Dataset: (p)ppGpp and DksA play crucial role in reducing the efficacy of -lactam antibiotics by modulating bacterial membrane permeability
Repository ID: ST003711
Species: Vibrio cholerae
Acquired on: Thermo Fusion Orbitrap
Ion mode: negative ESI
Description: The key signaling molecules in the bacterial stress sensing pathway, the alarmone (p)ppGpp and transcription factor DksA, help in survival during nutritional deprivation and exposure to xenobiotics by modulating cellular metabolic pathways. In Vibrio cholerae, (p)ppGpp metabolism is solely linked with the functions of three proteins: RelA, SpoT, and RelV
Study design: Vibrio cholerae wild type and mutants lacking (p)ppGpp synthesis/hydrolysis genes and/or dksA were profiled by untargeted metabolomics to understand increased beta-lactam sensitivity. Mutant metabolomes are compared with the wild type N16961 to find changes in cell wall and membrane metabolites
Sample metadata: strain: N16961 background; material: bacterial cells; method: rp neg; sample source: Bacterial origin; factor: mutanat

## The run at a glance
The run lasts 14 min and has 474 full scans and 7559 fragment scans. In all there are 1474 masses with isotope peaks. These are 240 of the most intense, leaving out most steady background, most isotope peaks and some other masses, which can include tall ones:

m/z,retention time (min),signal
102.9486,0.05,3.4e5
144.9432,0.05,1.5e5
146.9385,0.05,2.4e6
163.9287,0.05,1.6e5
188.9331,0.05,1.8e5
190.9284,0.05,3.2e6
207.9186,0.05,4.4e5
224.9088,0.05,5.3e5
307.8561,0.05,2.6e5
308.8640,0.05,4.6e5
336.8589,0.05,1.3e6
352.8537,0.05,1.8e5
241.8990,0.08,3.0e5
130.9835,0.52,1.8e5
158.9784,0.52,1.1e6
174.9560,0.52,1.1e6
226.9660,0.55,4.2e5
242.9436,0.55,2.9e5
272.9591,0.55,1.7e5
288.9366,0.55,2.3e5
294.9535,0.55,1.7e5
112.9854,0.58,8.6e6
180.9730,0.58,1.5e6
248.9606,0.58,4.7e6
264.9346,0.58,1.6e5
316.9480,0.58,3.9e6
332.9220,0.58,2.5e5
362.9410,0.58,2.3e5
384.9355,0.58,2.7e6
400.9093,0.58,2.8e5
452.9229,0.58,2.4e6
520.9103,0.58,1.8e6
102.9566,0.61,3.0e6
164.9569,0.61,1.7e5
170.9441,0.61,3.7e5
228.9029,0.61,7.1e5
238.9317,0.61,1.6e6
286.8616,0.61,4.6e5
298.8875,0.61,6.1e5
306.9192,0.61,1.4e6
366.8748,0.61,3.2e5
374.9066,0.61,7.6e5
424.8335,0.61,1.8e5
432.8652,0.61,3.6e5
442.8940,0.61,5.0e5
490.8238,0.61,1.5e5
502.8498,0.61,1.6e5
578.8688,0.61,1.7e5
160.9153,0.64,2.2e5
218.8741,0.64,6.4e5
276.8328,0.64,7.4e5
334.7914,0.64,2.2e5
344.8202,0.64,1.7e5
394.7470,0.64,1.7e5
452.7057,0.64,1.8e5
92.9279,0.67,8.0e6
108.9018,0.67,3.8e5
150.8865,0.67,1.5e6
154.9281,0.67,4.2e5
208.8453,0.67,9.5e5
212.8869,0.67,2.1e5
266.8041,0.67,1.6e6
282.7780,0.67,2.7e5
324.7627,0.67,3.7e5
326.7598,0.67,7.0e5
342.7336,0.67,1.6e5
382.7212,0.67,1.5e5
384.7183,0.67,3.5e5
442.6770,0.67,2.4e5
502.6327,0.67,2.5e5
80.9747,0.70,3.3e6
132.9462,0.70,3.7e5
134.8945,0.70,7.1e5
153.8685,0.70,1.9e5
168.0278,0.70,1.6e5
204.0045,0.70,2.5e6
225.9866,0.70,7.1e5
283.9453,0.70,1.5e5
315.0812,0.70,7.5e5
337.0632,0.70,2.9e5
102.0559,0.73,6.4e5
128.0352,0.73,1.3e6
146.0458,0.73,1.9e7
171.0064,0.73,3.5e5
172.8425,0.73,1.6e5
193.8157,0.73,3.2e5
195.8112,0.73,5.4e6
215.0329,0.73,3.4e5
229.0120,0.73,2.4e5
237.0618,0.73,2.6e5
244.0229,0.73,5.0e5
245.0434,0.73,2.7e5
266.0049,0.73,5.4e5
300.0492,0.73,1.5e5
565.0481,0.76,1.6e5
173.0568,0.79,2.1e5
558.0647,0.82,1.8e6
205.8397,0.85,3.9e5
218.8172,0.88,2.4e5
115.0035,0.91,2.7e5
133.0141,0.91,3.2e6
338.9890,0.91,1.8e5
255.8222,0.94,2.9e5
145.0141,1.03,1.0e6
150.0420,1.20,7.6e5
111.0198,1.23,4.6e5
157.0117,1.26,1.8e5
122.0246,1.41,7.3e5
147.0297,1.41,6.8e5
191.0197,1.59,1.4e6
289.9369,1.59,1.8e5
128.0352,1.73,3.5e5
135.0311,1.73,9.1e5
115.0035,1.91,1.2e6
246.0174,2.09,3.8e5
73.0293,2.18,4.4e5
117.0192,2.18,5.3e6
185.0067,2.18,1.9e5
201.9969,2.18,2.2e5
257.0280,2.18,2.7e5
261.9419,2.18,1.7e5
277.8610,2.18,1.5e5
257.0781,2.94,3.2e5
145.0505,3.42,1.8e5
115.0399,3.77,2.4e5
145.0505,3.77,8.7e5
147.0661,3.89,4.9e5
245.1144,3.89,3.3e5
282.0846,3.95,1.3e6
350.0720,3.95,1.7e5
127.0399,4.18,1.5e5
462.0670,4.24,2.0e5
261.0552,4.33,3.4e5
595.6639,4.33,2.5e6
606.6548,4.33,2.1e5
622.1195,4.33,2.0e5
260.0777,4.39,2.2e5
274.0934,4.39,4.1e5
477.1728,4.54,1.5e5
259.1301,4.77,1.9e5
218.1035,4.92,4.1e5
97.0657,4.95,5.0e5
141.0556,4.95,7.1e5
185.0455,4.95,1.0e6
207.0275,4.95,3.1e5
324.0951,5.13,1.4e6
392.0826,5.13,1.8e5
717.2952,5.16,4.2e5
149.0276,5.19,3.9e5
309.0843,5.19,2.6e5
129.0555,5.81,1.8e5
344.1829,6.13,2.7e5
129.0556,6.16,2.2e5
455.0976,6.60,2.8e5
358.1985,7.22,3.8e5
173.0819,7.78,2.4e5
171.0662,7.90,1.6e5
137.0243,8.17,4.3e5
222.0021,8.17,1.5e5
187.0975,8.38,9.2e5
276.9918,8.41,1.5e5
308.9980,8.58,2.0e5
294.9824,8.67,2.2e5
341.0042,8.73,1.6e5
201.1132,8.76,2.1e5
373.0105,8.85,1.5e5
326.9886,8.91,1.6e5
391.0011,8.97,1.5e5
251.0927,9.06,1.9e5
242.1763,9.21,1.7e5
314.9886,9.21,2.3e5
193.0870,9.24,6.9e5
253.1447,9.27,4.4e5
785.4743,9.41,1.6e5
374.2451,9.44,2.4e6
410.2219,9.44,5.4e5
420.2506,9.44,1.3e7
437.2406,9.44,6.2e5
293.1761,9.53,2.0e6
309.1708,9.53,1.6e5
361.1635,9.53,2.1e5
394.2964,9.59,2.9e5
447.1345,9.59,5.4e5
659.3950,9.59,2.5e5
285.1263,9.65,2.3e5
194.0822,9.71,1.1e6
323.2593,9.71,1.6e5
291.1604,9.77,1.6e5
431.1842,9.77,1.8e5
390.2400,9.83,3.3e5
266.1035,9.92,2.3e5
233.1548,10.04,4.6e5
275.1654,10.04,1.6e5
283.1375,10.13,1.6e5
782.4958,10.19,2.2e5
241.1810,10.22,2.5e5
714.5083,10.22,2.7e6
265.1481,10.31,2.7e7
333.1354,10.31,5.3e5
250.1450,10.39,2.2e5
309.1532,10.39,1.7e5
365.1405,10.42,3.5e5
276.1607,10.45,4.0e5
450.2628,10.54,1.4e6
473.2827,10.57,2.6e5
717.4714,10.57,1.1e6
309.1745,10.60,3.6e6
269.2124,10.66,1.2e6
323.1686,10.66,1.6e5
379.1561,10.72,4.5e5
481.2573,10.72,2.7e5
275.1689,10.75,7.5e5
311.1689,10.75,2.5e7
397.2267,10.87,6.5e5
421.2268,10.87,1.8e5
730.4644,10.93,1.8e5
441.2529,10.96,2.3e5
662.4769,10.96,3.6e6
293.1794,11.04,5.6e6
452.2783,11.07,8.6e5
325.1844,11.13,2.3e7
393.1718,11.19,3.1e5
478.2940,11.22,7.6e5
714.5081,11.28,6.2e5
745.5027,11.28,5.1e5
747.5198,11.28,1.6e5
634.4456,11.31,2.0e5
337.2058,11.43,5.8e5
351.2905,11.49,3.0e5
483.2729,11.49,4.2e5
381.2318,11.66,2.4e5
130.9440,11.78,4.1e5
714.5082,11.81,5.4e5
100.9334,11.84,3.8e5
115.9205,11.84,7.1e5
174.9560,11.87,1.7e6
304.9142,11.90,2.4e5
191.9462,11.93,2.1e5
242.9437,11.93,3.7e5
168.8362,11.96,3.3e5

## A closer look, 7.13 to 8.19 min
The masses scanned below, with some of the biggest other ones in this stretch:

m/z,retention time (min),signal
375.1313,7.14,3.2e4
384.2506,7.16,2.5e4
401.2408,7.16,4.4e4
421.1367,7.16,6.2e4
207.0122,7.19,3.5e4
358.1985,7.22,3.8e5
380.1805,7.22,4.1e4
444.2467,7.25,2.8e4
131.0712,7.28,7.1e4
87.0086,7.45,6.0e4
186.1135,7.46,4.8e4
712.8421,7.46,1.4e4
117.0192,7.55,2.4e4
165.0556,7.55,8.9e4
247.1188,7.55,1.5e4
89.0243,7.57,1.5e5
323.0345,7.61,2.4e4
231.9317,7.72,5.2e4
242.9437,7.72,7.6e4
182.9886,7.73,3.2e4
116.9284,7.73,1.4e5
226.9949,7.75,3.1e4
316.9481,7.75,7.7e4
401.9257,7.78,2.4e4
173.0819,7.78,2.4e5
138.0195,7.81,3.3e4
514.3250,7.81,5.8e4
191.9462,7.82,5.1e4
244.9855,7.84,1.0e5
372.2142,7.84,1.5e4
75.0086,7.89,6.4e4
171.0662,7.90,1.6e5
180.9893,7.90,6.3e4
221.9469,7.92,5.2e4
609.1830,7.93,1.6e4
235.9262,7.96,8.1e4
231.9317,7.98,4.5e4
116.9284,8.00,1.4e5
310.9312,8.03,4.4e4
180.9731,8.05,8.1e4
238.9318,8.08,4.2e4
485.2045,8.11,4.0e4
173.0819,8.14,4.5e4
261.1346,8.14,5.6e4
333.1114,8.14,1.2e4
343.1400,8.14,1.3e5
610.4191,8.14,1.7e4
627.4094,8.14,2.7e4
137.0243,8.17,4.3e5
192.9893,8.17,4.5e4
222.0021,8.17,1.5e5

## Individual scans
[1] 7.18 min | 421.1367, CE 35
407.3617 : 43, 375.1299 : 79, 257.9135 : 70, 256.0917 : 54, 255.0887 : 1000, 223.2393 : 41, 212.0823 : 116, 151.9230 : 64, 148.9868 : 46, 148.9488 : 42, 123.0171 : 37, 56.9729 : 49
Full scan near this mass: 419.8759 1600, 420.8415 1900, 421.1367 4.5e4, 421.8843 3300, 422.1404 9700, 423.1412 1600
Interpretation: Ion formula C18H21N4O8-; adduct and structure open. Estimated probability 1.00. Class: Pteridines and derivatives.
Peak assignments: 212.0823 C12H10N3O-; 255.0887 C13H11N4O2-; 375.1299 C17H19N4O6- loss of CH2O2

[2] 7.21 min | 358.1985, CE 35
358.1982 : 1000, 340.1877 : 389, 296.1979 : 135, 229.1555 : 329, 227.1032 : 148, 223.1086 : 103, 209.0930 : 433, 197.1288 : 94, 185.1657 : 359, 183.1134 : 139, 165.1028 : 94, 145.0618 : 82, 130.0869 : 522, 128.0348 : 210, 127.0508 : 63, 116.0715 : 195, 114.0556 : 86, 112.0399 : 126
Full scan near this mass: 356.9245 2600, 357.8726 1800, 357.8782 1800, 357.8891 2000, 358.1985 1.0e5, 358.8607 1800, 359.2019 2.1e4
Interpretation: C16H28N3O6-; most likely C16H29N3O6 as [M-H]-. No structure assigned. Estimated probability 0.99. Class: Carboxylic acids and derivatives.
Peak assignments: 112.0399 C5H6NO2-; 114.0556 C5H8NO2-; 116.0715 C5H10NO2-; 127.0508 C5H7N2O2-; 128.0348 C5H6NO3-; 130.0869 C6H12NO2-; 145.0618 C5H9N2O3-; 165.1028 C9H13N2O-; 183.1134 C9H15N2O2-; 185.1657 C10H21N2O-; 197.1288 C10H17N2O2-; 209.0930 C10H13N2O3-; 223.1086 C11H15N2O3-; 227.1032 C10H15N2O4-; 229.1555 C11H21N2O3-; 296.1979 C15H26N3O3- loss of CH2O3; 340.1877 C16H26N3O5- loss of H2O; 358.1982 precursor
Candidates for C16H29N3O6 [M-H]-, with the chance of each: Glu-Val-Ile, CCC(C)C(NC(=O)C(NC(=O)C(N)CCC(=O)O)C(C)C)C(=O)O: 10%; Glu-Val-Leu, CC(C)CC(NC(=O)C(NC(=O)C(N)CCC(=O)O)C(C)C)C(=O)O: 10%; none of these: 80%

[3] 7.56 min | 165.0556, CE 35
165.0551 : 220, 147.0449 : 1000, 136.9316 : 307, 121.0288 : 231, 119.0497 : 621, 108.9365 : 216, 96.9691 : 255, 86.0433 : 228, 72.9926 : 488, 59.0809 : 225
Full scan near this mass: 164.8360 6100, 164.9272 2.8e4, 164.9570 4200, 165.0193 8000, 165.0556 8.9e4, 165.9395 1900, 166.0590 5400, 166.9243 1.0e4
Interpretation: Ion formula C9H9O3-; adduct and structure open. Estimated probability 1.00. Class: Phenylpropanoic acids.
Peak assignments: 72.9926 C2HO3- loss of C7H8; 119.0497 C8H7O- loss of CH2O2; 121.0288 C7H5O2- loss of C2H4O; 147.0449 C9H7O2- loss of H2O; 165.0551 precursor

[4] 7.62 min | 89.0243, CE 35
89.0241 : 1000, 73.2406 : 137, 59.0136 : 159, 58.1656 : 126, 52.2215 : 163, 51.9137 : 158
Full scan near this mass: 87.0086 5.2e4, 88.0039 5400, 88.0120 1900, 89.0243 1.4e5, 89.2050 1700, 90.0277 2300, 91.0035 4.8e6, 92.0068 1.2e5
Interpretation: Ion formula probably C3H5O3-. Possibly formed in the source.

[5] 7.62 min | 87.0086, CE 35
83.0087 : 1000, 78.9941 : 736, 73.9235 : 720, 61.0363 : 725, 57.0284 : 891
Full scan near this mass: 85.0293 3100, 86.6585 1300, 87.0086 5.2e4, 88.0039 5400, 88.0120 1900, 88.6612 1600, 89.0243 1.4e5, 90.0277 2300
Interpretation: Ion formula C3H3O3-; adduct and structure open. Possibly formed in the source. Some main peaks are unassigned, so the spectrum may be mixed.

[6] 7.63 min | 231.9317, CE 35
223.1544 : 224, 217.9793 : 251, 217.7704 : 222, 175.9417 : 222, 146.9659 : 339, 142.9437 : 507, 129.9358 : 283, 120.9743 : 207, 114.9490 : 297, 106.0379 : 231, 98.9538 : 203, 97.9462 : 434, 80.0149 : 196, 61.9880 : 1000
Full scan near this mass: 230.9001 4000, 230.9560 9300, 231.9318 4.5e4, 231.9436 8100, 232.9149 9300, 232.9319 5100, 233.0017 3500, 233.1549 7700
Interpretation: Likely inorganic or metal-containing ion. Estimated probability 0.80.

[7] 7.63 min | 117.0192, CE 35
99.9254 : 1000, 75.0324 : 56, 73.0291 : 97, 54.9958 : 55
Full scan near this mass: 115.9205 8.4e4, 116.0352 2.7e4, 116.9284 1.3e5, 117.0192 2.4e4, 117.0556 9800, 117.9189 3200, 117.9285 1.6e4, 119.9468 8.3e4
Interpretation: Ion formula probably C4H5O4-. A better scan would help confirm this. Some main peaks are unassigned, so the spectrum may be mixed. The spectrum may be mixed.

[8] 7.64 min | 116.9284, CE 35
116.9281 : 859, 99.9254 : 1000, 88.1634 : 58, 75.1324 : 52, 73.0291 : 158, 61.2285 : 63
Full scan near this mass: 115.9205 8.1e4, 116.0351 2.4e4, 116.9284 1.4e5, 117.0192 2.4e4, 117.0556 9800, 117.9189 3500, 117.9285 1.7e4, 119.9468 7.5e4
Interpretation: Likely inorganic or metal-containing ion. A better scan would help confirm this. Estimated probability 0.78.

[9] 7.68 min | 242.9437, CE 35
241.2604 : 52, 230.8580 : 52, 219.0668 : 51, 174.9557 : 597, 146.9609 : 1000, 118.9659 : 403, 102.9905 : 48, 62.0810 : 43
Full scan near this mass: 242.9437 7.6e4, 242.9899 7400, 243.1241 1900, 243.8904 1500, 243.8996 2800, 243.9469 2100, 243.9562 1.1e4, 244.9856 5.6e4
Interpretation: Likely inorganic or metal-containing ion. A better scan would help confirm this. Estimated probability 0.78.

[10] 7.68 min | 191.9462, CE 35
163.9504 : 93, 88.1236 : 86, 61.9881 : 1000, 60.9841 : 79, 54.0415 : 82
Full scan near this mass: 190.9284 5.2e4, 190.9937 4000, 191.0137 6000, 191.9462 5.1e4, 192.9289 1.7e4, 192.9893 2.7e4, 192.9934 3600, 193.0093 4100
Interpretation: Likely inorganic or metal-containing ion. A better scan would help confirm this. Estimated probability 0.78.

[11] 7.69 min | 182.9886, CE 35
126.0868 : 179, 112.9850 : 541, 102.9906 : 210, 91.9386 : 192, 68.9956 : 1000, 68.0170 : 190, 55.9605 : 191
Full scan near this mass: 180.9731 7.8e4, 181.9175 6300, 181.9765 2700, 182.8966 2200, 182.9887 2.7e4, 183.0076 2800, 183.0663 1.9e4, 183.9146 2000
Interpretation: Ion formula probably C3HF6O2-. Estimated probability 0.82.
Peak assignments: 68.9956 CF3-; 112.9850 C2F3O2- loss of CHF3

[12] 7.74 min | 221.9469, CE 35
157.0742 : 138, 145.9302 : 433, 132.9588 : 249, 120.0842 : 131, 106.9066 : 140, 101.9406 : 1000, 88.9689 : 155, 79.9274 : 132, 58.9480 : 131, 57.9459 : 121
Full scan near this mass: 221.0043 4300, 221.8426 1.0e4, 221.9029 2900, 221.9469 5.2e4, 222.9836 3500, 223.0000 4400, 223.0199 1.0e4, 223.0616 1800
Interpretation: Likely inorganic or metal-containing ion. Estimated probability 0.80.

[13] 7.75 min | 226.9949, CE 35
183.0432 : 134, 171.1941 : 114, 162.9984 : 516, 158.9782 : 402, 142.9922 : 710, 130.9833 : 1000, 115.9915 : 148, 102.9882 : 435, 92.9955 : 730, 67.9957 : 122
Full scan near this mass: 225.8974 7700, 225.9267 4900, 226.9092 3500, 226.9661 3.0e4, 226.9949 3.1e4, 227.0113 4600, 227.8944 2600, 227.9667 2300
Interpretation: Ion formula probably C5H2F7O2-. The call may need more than this one scan. Some main peaks are unassigned, so the spectrum may be mixed. The spectrum may be mixed.

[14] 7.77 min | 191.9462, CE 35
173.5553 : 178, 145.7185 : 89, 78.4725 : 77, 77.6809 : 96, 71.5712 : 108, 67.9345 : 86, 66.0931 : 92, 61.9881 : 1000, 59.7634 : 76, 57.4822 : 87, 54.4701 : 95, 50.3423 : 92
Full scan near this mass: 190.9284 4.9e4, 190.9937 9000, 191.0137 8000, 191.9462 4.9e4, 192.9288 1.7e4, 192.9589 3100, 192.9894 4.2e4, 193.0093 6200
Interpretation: Likely inorganic or metal-containing ion. A better scan would help confirm this. Estimated probability 0.76.

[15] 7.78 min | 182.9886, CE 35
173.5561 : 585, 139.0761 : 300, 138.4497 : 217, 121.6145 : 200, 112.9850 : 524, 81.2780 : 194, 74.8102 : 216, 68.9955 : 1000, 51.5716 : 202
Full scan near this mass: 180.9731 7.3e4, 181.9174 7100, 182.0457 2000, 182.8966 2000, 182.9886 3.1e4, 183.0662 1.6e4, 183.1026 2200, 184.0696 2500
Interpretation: [M-H]- of C3H2F6O2; best candidate, uncertain: 1,1,1,3,3,3-hexafluoropropane-2,2-diol, OC(O)(C(F)(F)F)C(F)(F)F. Some main peaks are unassigned, so the spectrum may be mixed.

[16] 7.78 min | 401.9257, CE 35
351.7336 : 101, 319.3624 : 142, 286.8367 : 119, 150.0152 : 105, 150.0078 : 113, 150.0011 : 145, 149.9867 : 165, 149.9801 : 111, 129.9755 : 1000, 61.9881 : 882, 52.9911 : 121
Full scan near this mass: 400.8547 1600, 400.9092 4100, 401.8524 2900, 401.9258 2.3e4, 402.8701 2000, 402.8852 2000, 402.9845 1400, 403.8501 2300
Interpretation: Likely salt cluster ion: C5H5NO13Na5-. Estimated probability 0.97.

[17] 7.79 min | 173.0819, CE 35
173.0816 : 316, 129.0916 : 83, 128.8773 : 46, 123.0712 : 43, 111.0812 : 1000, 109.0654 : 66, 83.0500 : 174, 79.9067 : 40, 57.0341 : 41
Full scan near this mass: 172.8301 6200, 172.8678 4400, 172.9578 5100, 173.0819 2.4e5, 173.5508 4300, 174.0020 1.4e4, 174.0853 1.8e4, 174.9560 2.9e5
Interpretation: Suberic acid, C8H14O4, [M-H]-, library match (level 2). SMILES OC(=O)CCCCCCC(=O)O Lipid shorthand: FA 8:1;O2. Belongs to Lipids and lipid-like molecules > Fatty Acyls.
Peak assignments: 57.0341 C3H5O-; 83.0500 C5H7O- loss of C3H6O3; 109.0654 C7H9O- loss of CH2O2 + H2O; 111.0812 C7H11O- loss of CH2O3; 129.0916 C7H13O2- loss of CO2; 173.0816 precursor

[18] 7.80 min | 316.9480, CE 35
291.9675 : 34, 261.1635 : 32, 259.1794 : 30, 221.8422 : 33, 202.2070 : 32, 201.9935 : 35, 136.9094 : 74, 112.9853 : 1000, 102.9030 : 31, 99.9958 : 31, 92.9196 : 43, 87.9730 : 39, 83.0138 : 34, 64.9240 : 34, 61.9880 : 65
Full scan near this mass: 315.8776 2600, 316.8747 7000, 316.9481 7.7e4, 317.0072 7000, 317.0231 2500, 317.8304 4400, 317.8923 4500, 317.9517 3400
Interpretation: Likely inorganic or metal-containing ion. Estimated probability 0.80.

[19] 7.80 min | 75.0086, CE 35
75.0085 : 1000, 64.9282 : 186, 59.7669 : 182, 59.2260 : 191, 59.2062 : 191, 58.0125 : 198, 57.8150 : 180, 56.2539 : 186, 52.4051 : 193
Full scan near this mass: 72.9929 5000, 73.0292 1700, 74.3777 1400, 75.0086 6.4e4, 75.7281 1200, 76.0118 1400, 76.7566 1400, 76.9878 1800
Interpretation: Ion formula C2H3O3-; adduct and structure open. Possibly formed in the source. Some main peaks are unassigned, so the spectrum may be mixed.

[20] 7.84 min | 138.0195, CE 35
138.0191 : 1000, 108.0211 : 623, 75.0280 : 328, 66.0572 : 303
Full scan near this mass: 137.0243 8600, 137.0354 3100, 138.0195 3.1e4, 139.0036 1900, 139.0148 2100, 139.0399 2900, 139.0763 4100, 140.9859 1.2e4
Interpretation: C6H4NO3-; most likely C6H5NO3 as [M-H]-. No structure assigned.

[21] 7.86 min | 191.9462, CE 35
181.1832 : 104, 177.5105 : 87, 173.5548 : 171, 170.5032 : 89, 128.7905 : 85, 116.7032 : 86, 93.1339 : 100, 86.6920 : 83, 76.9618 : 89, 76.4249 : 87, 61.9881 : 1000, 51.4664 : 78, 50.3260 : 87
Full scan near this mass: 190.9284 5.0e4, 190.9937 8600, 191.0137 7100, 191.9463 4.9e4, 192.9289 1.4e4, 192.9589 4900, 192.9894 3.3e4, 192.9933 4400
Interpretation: Likely inorganic or metal-containing ion. A better scan would help confirm this. Estimated probability 0.78.

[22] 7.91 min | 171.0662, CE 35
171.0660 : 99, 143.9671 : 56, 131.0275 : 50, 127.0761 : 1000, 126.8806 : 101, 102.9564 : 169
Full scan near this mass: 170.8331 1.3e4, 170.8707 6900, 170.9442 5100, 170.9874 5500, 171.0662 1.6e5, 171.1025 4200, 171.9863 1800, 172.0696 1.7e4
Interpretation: C8H11O4-; most likely C8H12O4 as [M-H]-. No structure assigned. Estimated probability 0.98.
Peak assignments: 127.0761 C7H11O2- loss of CO2; 171.0660 precursor
Candidates for C8H12O4 [M-H]-, with the chance of each: 1,4-Cyclohexanedicarboxylic acid, O=C(O)C1CCC(C(=O)O)CC1: 20%; cyclohexane-1,1-dicarboxylic acid, O=C(O)C1(C(=O)O)CCCCC1: 7%; 1,2-Cyclohexanedicarboxylic acid, O=C(O)C1CCCCC1C(=O)O: 6%; 1,3-Cyclohexanedicarboxylic acid, O=C(O)C1CCCC(C(=O)O)C1: 5%; none of these: 62%

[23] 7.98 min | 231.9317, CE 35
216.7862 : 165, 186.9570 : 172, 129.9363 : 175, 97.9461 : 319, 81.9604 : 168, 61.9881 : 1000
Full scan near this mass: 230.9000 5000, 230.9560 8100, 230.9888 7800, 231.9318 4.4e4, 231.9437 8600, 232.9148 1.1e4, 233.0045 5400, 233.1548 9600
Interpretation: Likely inorganic or metal-containing ion. Estimated probability 0.80.

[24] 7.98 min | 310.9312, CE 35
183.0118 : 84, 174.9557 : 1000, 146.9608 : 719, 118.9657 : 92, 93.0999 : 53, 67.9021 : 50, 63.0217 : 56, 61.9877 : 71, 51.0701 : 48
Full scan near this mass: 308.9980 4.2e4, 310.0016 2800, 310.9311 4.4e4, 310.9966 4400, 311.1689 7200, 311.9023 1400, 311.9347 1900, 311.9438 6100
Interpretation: Likely inorganic or metal-containing ion. Estimated probability 0.80.

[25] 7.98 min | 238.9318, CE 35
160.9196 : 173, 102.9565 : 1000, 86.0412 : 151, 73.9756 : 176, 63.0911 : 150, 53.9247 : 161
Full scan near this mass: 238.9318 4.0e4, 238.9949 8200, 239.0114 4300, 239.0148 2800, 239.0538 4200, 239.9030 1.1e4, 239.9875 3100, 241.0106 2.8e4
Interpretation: Likely inorganic or metal-containing ion. Estimated probability 0.65.

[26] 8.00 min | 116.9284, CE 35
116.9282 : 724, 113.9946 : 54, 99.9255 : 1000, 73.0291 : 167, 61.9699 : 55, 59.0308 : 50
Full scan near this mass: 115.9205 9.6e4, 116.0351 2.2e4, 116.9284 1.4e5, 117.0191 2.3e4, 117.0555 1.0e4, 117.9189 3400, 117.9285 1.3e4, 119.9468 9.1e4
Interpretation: Likely inorganic or metal-containing ion. A better scan would help confirm this. Estimated probability 0.78.

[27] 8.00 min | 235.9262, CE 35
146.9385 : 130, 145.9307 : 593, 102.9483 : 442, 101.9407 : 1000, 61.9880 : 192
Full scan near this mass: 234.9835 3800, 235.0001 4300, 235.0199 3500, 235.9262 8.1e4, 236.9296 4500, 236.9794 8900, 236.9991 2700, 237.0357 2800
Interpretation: Likely inorganic or metal-containing ion. Estimated probability 0.80.

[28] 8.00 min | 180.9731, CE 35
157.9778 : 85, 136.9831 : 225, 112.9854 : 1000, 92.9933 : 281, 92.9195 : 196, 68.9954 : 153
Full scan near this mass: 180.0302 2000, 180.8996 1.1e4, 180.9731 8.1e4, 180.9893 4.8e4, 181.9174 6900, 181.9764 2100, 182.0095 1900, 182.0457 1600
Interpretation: [M-H+HCOONa]- of C2HF3O2; best candidate, uncertain: Trifluoroacetic acid, O=C(O)C(F)(F)F. This ion alone may not settle the call. Estimated probability 0.70.
Peak assignments: 68.9954 CF3-; 112.9854 C2F3O2- loss of CHNaO2; 136.9831 C2HF3NaO2- loss of CO2

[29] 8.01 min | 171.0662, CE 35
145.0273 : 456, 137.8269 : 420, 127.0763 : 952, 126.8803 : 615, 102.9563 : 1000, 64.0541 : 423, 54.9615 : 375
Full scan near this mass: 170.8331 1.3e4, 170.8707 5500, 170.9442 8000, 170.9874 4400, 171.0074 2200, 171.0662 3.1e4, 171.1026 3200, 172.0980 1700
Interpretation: Ion formula C8H11O4-; adduct and structure open. A better scan would help confirm this. Some main peaks are unassigned, so the spectrum may be mixed. The spectrum may be mixed.

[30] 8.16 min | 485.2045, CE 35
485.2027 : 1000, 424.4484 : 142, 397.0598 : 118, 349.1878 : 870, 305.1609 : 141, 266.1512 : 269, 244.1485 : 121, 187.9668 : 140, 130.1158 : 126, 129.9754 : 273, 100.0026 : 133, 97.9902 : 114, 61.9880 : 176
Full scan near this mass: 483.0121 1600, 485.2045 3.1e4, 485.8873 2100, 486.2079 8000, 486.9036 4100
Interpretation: Ion formula C24H29N4O7-; adduct and structure open. A better scan would help confirm this. Estimated probability 0.96.
Peak assignments: 266.1512 C13H20N3O3-; 349.1878 C17H25N4O4-; 485.2027 precursor

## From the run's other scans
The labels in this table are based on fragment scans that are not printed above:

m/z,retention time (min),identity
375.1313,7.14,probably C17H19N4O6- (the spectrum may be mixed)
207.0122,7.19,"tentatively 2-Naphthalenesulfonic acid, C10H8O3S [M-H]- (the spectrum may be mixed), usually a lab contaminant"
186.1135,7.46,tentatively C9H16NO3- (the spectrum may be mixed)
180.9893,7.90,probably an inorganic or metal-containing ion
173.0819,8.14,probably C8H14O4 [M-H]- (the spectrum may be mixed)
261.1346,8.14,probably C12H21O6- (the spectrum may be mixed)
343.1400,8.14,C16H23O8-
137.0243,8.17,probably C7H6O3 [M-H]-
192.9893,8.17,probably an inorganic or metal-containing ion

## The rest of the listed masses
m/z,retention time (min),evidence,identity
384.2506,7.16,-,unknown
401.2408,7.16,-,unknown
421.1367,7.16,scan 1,C18H21N4O8-
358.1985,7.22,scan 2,probably C16H29N3O6 [M-H]-
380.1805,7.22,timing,probably [M+Na-2H]- of the molecule that gives 358.1985 (C16H29N3O6)
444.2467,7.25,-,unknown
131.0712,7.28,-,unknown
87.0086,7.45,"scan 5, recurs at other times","probably C3H3O3- (the spectrum may be mixed) (perhaps background, or a peak's tail)"
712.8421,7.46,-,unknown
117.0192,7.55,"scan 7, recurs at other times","tentatively C4H5O4- (the spectrum may be mixed) (perhaps background, or a peak's tail)"
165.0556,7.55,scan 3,C9H9O3-
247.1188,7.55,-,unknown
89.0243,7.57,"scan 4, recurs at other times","tentatively C3H5O3- (perhaps background, or a peak's tail)"
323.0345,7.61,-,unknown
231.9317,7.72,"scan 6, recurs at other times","probably an inorganic or metal-containing ion (perhaps background, or a peak's tail)"
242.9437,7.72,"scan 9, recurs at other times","probably an inorganic or metal-containing ion (perhaps background, or a peak's tail)"
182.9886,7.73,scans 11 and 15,"tentatively 1,1,1,3,3,3-hexafluoropropane-2,2-diol, C3H2F6O2 [M-H]- (the spectrum may be mixed), usually a lab contaminant"
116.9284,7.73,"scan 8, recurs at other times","probably an inorganic or metal-containing ion (perhaps background, or a peak's tail)"
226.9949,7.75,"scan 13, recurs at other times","tentatively C5H2F7O2- (the spectrum may be mixed) (perhaps background, or a peak's tail)"
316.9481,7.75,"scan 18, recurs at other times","probably an inorganic or metal-containing ion (perhaps background, or a peak's tail)"
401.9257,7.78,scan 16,probably a salt cluster ion
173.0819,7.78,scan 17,"putatively Suberic acid, C8H14O4 [M-H]-"
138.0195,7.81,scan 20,probably C6H5NO3 [M-H]-
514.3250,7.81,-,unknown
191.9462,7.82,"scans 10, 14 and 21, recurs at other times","probably an inorganic or metal-containing ion (perhaps background, or a peak's tail)"
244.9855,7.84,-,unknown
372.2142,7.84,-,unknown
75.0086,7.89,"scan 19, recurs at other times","probably C2H3O3- (the spectrum may be mixed) (perhaps background, or a peak's tail)"
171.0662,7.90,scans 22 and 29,probably C8H12O4 [M-H]-
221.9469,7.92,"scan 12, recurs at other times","probably an inorganic or metal-containing ion (perhaps background, or a peak's tail)"
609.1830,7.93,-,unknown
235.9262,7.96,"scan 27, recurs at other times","probably an inorganic or metal-containing ion (perhaps background, or a peak's tail)"
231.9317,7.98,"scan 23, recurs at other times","probably an inorganic or metal-containing ion (perhaps background, or a peak's tail)"
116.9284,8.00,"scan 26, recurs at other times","probably an inorganic or metal-containing ion (perhaps background, or a peak's tail)"
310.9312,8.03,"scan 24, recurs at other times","probably an inorganic or metal-containing ion (perhaps background, or a peak's tail)"
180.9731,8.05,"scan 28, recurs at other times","tentatively Trifluoroacetic acid, C2HF3O2 [M-H+HCOONa]-, usually a lab contaminant (perhaps background, or a peak's tail)"
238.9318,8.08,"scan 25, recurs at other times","probably an inorganic or metal-containing ion (perhaps background, or a peak's tail)"
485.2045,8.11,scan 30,probably C24H29N4O7-
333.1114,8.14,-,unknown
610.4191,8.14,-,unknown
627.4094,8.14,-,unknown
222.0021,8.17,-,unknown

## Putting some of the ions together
- At 7.22 min, 2 masses probably come from one molecule, C16H29N3O6: 358.1985 [M-H]- and 380.1805 [M+Na-2H]-.